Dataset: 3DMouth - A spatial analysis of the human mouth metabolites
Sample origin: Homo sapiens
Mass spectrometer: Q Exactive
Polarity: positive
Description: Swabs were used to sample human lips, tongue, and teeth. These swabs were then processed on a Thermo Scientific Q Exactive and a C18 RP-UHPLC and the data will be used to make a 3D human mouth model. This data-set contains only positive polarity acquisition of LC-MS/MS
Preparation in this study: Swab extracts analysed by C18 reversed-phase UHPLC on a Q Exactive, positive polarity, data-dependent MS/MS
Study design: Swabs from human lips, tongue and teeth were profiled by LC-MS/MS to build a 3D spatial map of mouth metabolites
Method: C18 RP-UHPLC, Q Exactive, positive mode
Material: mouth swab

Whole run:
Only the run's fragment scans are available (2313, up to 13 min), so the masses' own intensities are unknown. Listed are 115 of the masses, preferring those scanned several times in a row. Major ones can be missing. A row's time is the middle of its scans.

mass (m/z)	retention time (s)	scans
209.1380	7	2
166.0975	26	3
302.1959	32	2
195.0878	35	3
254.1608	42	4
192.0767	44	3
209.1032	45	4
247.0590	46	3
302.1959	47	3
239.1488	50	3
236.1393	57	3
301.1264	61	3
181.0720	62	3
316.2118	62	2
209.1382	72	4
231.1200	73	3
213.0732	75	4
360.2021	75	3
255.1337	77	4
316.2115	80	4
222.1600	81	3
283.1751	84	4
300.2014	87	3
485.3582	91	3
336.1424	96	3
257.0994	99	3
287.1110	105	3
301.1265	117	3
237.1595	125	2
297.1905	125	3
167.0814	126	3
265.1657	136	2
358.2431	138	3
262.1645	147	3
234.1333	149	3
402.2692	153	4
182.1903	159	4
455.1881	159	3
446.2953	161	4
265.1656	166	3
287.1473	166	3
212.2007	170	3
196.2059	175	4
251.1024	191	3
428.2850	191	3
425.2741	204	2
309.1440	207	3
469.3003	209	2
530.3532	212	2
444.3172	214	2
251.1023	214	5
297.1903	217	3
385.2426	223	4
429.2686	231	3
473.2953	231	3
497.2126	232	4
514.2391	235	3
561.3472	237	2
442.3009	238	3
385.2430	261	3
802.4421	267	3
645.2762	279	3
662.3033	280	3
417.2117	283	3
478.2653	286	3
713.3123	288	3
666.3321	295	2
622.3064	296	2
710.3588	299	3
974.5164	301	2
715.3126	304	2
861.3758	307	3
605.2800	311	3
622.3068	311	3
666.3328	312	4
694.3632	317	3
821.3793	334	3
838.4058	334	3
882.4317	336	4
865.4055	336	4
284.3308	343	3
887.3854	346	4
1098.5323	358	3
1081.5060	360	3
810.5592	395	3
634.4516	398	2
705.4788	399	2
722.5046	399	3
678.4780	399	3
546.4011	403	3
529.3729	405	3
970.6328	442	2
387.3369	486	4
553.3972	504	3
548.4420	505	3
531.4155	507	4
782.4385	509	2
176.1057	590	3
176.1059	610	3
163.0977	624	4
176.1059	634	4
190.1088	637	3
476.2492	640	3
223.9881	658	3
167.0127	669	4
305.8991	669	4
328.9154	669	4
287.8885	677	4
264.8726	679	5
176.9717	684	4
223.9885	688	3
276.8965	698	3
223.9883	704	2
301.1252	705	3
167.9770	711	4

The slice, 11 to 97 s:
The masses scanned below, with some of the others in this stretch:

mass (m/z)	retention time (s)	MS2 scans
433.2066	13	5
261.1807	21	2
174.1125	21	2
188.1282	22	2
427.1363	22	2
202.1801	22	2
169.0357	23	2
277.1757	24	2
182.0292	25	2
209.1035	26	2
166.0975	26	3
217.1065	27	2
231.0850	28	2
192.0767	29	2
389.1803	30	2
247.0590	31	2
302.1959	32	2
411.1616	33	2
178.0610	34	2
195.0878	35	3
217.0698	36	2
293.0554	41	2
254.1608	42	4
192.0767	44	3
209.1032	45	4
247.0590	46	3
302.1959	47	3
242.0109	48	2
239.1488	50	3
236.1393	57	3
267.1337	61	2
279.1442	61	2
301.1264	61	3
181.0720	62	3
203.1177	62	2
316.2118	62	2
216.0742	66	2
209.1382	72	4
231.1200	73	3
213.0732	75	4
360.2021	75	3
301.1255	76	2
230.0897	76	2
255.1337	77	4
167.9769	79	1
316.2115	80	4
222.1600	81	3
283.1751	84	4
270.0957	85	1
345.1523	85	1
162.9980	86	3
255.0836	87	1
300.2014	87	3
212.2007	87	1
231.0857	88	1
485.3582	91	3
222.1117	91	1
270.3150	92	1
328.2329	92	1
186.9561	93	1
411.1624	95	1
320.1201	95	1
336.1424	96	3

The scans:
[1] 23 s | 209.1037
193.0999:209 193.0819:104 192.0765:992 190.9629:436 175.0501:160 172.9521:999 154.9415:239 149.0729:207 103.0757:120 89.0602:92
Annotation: Composition C9H13N4O2+; not identified further. This scan alone may not settle the call. Some main peaks are unassigned, so the spectrum may be mixed.

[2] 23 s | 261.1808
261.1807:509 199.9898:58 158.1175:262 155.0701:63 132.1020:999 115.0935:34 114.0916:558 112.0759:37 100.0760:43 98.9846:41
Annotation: Ion formula probably C12H25N2O4+. Confidence 0.85.
Peaks: 100.0760 C5H10NO+ (loss of C7H15NO3) | 114.0916 C6H12NO+ (loss of C6H13NO3) | 132.1020 C6H14NO2+ (loss of C6H11NO2) | 158.1175 C8H16NO2+ (loss of C4H9NO2) | 261.1807 C12H25N2O4+ precursor

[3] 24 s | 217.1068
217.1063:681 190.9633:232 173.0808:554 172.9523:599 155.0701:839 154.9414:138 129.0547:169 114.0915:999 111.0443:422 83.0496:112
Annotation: Ion formula probably C10H17O5+. Confidence 0.53.
Peaks: 83.0496 C5H7O+ (loss of C5H10O4) | 111.0443 C6H7O2+ (loss of C4H10O3) | 129.0547 C6H9O3+ (loss of C4H8O2) | 217.1063 C10H17O5+ precursor

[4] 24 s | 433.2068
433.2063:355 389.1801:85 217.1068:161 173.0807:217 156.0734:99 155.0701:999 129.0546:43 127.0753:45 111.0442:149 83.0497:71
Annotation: Tentatively 1,4,7,14,17,20-hexaoxacyclohexacosane-8,13,21,26-tetrone, O=C1CCCCC(=O)OCCOCCOC(=O)CCCCC(=O)OCCOCCO1 (C20H32O10, [M+H]+). Confidence 0.67. Likely class: Carboxylic acids and derivatives.
Possible structures for C20H32O10 [M+H]+ (probability): 1,4,7,14,17,20-hexaoxacyclohexacosane-8,13,21,26-tetrone, O=C1CCCCC(=O)OCCOCCOC(=O)CCCCC(=O)OCCOCCO1 (0.67) | none of these (0.33)
Peaks: 83.0497 C5H7O+ | 111.0442 C6H7O2+ | 127.0753 C7H11O2+ | 129.0546 C6H9O3+ | 217.1068 C10H17O5+ | 389.1801 C18H29O9+ (loss of C2H4O) | 433.2063 C20H33O10+ precursor

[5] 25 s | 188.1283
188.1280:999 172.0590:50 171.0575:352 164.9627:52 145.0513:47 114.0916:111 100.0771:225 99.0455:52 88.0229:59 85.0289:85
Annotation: Composition C9H18NO3+; not identified further. This scan alone may not settle the call.

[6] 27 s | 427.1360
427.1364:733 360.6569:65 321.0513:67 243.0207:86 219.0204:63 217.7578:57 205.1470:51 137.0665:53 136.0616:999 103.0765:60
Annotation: Ion formula probably C18H28KO9+. This ion alone may not settle the call. Some main peaks are unassigned, so the spectrum may be mixed.

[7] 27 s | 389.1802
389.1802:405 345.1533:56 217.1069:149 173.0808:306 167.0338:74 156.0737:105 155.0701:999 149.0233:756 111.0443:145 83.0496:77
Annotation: Tentatively 1,4,7,14,17-pentaoxacyclotricosane-8,13,18,23-tetrone, O=C1CCCCC(=O)OCCOC(=O)CCCCC(=O)OCCOCCO1 (C18H28O9, [M+H]+). Confidence 0.65.
Possible structures for C18H28O9 [M+H]+ (probability): 1,4,7,14,17-pentaoxacyclotricosane-8,13,18,23-tetrone, O=C1CCCCC(=O)OCCOC(=O)CCCCC(=O)OCCOCCO1 (0.65) | none of these (0.35)
Peaks: 83.0496 C5H7O+ | 111.0443 C6H7O2+ | 149.0233 C8H5O3+ | 167.0338 C8H7O4+ | 217.1069 C10H17O5+ (loss of C8H12O4) | 345.1533 C16H25O8+ (loss of C2H4O) | 389.1802 C18H29O9+ precursor

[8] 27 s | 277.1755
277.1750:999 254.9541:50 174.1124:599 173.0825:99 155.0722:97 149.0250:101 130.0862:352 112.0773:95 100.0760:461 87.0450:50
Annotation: Likely formula C12H24N2O5 ([M+H]+, ion C12H25N2O5+). Confidence 0.86. Likely class: Oxazinanes. This scan alone may not settle the call.
Possible structures for C12H24N2O5 [M+H]+ (probability): [O-][N+]1(CCOCC[N+]2([O-])CCOCC2)CCOCC1 (in silico) (0.13) | 4-[2-(2-morpholin-4-yloxyethoxy)ethoxy]morpholine, C(CON1CCOCC1)OCCON1CCOCC1 (0.03) | none of these (0.84)
Peaks: 87.0450 C4H7O2+ (loss of C8H18N2O3) | 100.0760 C5H10NO+ (loss of C7H15NO4) | 112.0773 C6H10NO+ (loss of C6H15NO4) | 130.0862 C6H12NO2+ (loss of C6H13NO3) | 149.0250 C8H5O3+ | 174.1124 C8H16NO3+ (loss of C4H9NO2) | 277.1750 C12H25N2O5+ precursor

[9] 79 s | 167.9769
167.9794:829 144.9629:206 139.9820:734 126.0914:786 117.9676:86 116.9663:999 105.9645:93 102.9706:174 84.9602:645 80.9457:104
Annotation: Likely inorganic or metal-containing ion. Confidence 0.80.

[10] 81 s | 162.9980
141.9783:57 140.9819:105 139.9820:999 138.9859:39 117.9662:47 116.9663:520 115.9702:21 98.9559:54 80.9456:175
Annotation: Likely inorganic or metal-containing ion. Confidence 0.80.

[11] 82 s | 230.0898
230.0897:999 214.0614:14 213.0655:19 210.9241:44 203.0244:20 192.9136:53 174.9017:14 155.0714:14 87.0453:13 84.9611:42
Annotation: Composition C10H13N3NaO2+; not identified further. This ion alone may not settle the call.

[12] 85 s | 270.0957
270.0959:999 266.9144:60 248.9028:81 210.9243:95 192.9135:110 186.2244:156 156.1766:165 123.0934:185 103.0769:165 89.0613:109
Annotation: By mass alone: 123.0934 C7H11N2+, 89.0613 C4H9O2+. Often a marker: 89.0613 (polyethylene glycol unit); isomers are possible.

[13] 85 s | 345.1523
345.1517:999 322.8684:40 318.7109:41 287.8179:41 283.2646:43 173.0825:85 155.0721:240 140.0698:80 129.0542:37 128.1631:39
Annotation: Ion formula probably C16H25O8+. This spectrum alone may not be enough to confirm it. Confidence 0.55.
Peaks: 129.0542 C6H9O3+ | 345.1517 C16H25O8+ precursor

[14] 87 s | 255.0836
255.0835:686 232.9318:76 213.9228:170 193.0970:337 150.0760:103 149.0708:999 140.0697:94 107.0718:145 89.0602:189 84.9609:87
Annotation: Ion formula probably C10H16NaO6+. This ion alone may not settle the call. Some main peaks are unassigned, so the spectrum may be mixed.

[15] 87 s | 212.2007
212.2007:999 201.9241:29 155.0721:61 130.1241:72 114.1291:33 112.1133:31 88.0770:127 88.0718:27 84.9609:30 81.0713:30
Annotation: Likely formula C13H25NO ([M+H]+, ion C13H26NO+).

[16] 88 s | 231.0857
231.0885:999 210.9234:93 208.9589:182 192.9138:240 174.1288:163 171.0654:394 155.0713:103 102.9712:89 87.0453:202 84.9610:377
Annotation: Mass differences fit C2H4O2 to 171.0654. By mass alone: 87.0453 C4H7O2+.

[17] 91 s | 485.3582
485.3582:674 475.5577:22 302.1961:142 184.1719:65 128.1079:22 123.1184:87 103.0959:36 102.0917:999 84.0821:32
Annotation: [M+H]+ of C26H48N2O6, probably CC1(C)CC(OC(=O)CCC(=O)OC2CC(C)(C)N(CCO)C(C)(C)C2)CC(C)(C)N1CCO. Confidence 0.72.
Possible structures for C26H48N2O6 [M+H]+ (probability): CC1(C)CC(OC(=O)CCC(=O)OC2CC(C)(C)N(CCO)C(C)(C)C2)CC(C)(C)N1CCO (0.72) | CCON1C(C)(C)CC(OC(=O)CCC(=O)OC2CC(C)(C)N(OCC)C(C)(C)C2)CC1(C)C (0.04) | none of these (0.24)
Peaks: 102.0917 C5H12NO+ | 123.1184 C9H15+ | 184.1719 C11H22NO+ (piece *C1CC(C)(C)N(CCO)C(C)(C)C1) | 302.1961 C15H28NO5+ (piece *OC(=O)CCC(=O)OC1CC(C)(C)N(CCO)C(C)(C)C1) | 485.3582 C26H49N2O6+ precursor

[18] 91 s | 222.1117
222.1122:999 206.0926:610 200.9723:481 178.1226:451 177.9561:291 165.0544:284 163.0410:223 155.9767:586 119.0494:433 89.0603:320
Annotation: Composition C12H16NO3+; not identified further. This scan alone may not settle the call. Confidence 0.94.
Peaks: 119.0494 C8H7O+ (loss of C4H9NO2) | 163.0410 C9H7O3+ (loss of C3H9N) | 165.0544 C9H9O3+ (loss of C3H7N) | 178.1226 C11H16NO+ (loss of CO2) | 222.1122 C12H16NO3+ precursor

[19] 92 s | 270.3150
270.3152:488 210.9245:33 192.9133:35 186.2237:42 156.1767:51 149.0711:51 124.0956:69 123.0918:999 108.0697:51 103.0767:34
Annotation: Ion formula probably C18H40N+. This scan alone may not settle the call. Some main peaks are unassigned, so the spectrum may be mixed.

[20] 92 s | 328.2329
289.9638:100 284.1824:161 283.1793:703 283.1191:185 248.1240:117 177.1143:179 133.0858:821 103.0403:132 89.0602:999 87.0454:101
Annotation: Tentatively CCOCCOCCOCCOCCOCCOCCO (C14H30O7, [M+NH4]+). Confidence 0.60. Likely class: Organooxygen compounds.
Possible structures for C14H30O7 [M+NH4]+ (probability): CCOCCOCCOCCOCCOCCOCCO (0.60) | none of these (0.40)
Peaks: 87.0454 C4H7O2+ | 89.0602 C4H9O2+ | 103.0403 C4H7O3+ | 177.1143 C8H17O4+ | 283.1793 C12H27O7+ (loss of C2H7N)

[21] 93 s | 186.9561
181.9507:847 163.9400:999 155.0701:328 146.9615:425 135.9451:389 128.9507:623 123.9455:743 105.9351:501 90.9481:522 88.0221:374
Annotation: Likely inorganic or metal-containing ion. Confidence 0.80.

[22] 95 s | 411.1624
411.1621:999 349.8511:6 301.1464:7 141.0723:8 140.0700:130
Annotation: Composition C18H28NaO9+; not identified further. This ion alone may not settle the call.

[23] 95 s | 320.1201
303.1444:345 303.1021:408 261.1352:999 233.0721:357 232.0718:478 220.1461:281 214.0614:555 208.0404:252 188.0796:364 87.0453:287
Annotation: Mass differences fit C5H8O4 to 188.0796. By mass alone: 87.0453 C4H7O2+.

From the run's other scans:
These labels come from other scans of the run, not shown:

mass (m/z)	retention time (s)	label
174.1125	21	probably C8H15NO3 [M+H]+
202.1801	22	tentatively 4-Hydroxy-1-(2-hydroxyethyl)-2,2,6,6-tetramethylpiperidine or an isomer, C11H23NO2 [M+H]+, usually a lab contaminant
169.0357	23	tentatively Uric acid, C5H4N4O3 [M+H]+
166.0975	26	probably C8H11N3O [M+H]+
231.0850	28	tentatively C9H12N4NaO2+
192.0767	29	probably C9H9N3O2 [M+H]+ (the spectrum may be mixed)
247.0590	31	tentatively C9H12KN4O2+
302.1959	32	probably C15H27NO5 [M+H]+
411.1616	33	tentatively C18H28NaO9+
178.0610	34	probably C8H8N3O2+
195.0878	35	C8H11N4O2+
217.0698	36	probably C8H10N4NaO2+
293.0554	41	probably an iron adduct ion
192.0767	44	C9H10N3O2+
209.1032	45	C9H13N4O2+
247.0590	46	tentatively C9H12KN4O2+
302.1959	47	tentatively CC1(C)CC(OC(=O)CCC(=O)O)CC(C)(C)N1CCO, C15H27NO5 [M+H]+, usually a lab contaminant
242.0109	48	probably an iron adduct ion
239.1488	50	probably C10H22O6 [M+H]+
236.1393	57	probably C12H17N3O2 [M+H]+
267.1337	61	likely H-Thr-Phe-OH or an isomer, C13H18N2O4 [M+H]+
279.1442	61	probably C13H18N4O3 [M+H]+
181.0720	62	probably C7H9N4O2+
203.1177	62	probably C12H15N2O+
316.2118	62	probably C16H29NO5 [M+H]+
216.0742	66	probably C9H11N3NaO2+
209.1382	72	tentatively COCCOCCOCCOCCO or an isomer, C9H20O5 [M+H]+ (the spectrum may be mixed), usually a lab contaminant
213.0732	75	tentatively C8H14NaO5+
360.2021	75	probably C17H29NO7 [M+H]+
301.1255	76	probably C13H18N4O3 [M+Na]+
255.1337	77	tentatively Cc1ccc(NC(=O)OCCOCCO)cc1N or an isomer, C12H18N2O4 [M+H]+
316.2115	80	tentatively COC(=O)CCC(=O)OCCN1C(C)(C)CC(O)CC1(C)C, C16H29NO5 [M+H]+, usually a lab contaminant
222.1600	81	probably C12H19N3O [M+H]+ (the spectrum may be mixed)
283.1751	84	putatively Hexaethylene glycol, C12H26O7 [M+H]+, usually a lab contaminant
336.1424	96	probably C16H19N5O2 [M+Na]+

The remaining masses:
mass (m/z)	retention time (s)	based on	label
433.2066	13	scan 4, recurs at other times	tentatively 1,4,7,14,17,20-hexaoxacyclohexacosane-8,13,21,26-tetrone, C20H32O10 [M+H]+, usually a lab contaminant (perhaps background, or a peak's tail)
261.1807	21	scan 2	tentatively C12H25N2O4+
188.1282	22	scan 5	probably C9H18NO3+
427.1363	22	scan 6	tentatively C18H28KO9+ (the spectrum may be mixed)
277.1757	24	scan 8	probably C12H24N2O5 [M+H]+
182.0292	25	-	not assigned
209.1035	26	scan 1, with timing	probably [M+NH4]+ of the molecule that gives 192.0767 (C9H9N3O2)
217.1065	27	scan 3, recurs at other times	tentatively C10H17O5+ (perhaps background, or a peak's tail)
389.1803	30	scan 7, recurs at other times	tentatively 1,4,7,14,17-pentaoxacyclotricosane-8,13,18,23-tetrone, C18H28O9 [M+H]+, usually a lab contaminant (perhaps background, or a peak's tail)
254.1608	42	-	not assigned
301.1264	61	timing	probably [M+Na]+ of the molecule that gives 279.1442 (C13H18N4O3)
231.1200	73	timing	probably [M+Na]+ of the molecule that gives 209.1382 (tentatively COCCOCCOCCOCCO or an isomer), usually a lab contaminant
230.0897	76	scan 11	probably C10H13N3NaO2+
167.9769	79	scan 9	probably an inorganic or metal-containing ion
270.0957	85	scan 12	not assigned
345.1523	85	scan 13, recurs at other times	tentatively C16H25O8+ (perhaps background, or a peak's tail)
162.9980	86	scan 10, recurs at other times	probably an inorganic or metal-containing ion (perhaps background, or a peak's tail)
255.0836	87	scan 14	tentatively C10H16NaO6+ (the spectrum may be mixed)
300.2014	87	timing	probably [M+NH4]+ of the molecule that gives 283.1751 (putatively Hexaethylene glycol), usually a lab contaminant
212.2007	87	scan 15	probably C13H25NO [M+H]+
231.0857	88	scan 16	not assigned
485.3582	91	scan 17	likely CC1(C)CC(OC(=O)CCC(=O)OC2CC(C)(C)N(CCO)C(C)(C)C2)CC(C)(C)N1CCO, C26H48N2O6 [M+H]+, usually a lab contaminant
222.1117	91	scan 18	probably C12H16NO3+
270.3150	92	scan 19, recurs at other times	tentatively C18H40N+ (the spectrum may be mixed) (perhaps background, or a peak's tail)
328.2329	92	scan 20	tentatively CCOCCOCCOCCOCCOCCOCCO, C14H30O7 [M+NH4]+, usually a lab contaminant
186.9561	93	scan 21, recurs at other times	probably an inorganic or metal-containing ion (perhaps background, or a peak's tail)
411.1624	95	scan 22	probably C18H28NaO9+
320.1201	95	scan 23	not assigned

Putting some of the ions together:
- At 29 s, 2 masses probably come from one molecule, C9H9N3O2: 192.0767 [M+H]+ and 209.1035 [M+NH4]+.
- At 61 s, 2 masses probably come from one molecule, C13H18N4O3: 279.1442 [M+H]+ and 301.1264 [M+Na]+.
- At 72 s, 2 masses probably come from one molecule, tentatively COCCOCCOCCOCCO or an isomer (C9H20O5), usually a lab contaminant: 209.1382 [M+H]+ and 231.1200 [M+Na]+.
- At 84 s, 2 masses probably come from one molecule, putatively Hexaethylene glycol (C12H26O7), usually a lab contaminant: 283.1751 [M+H]+ and 300.2014 [M+NH4]+.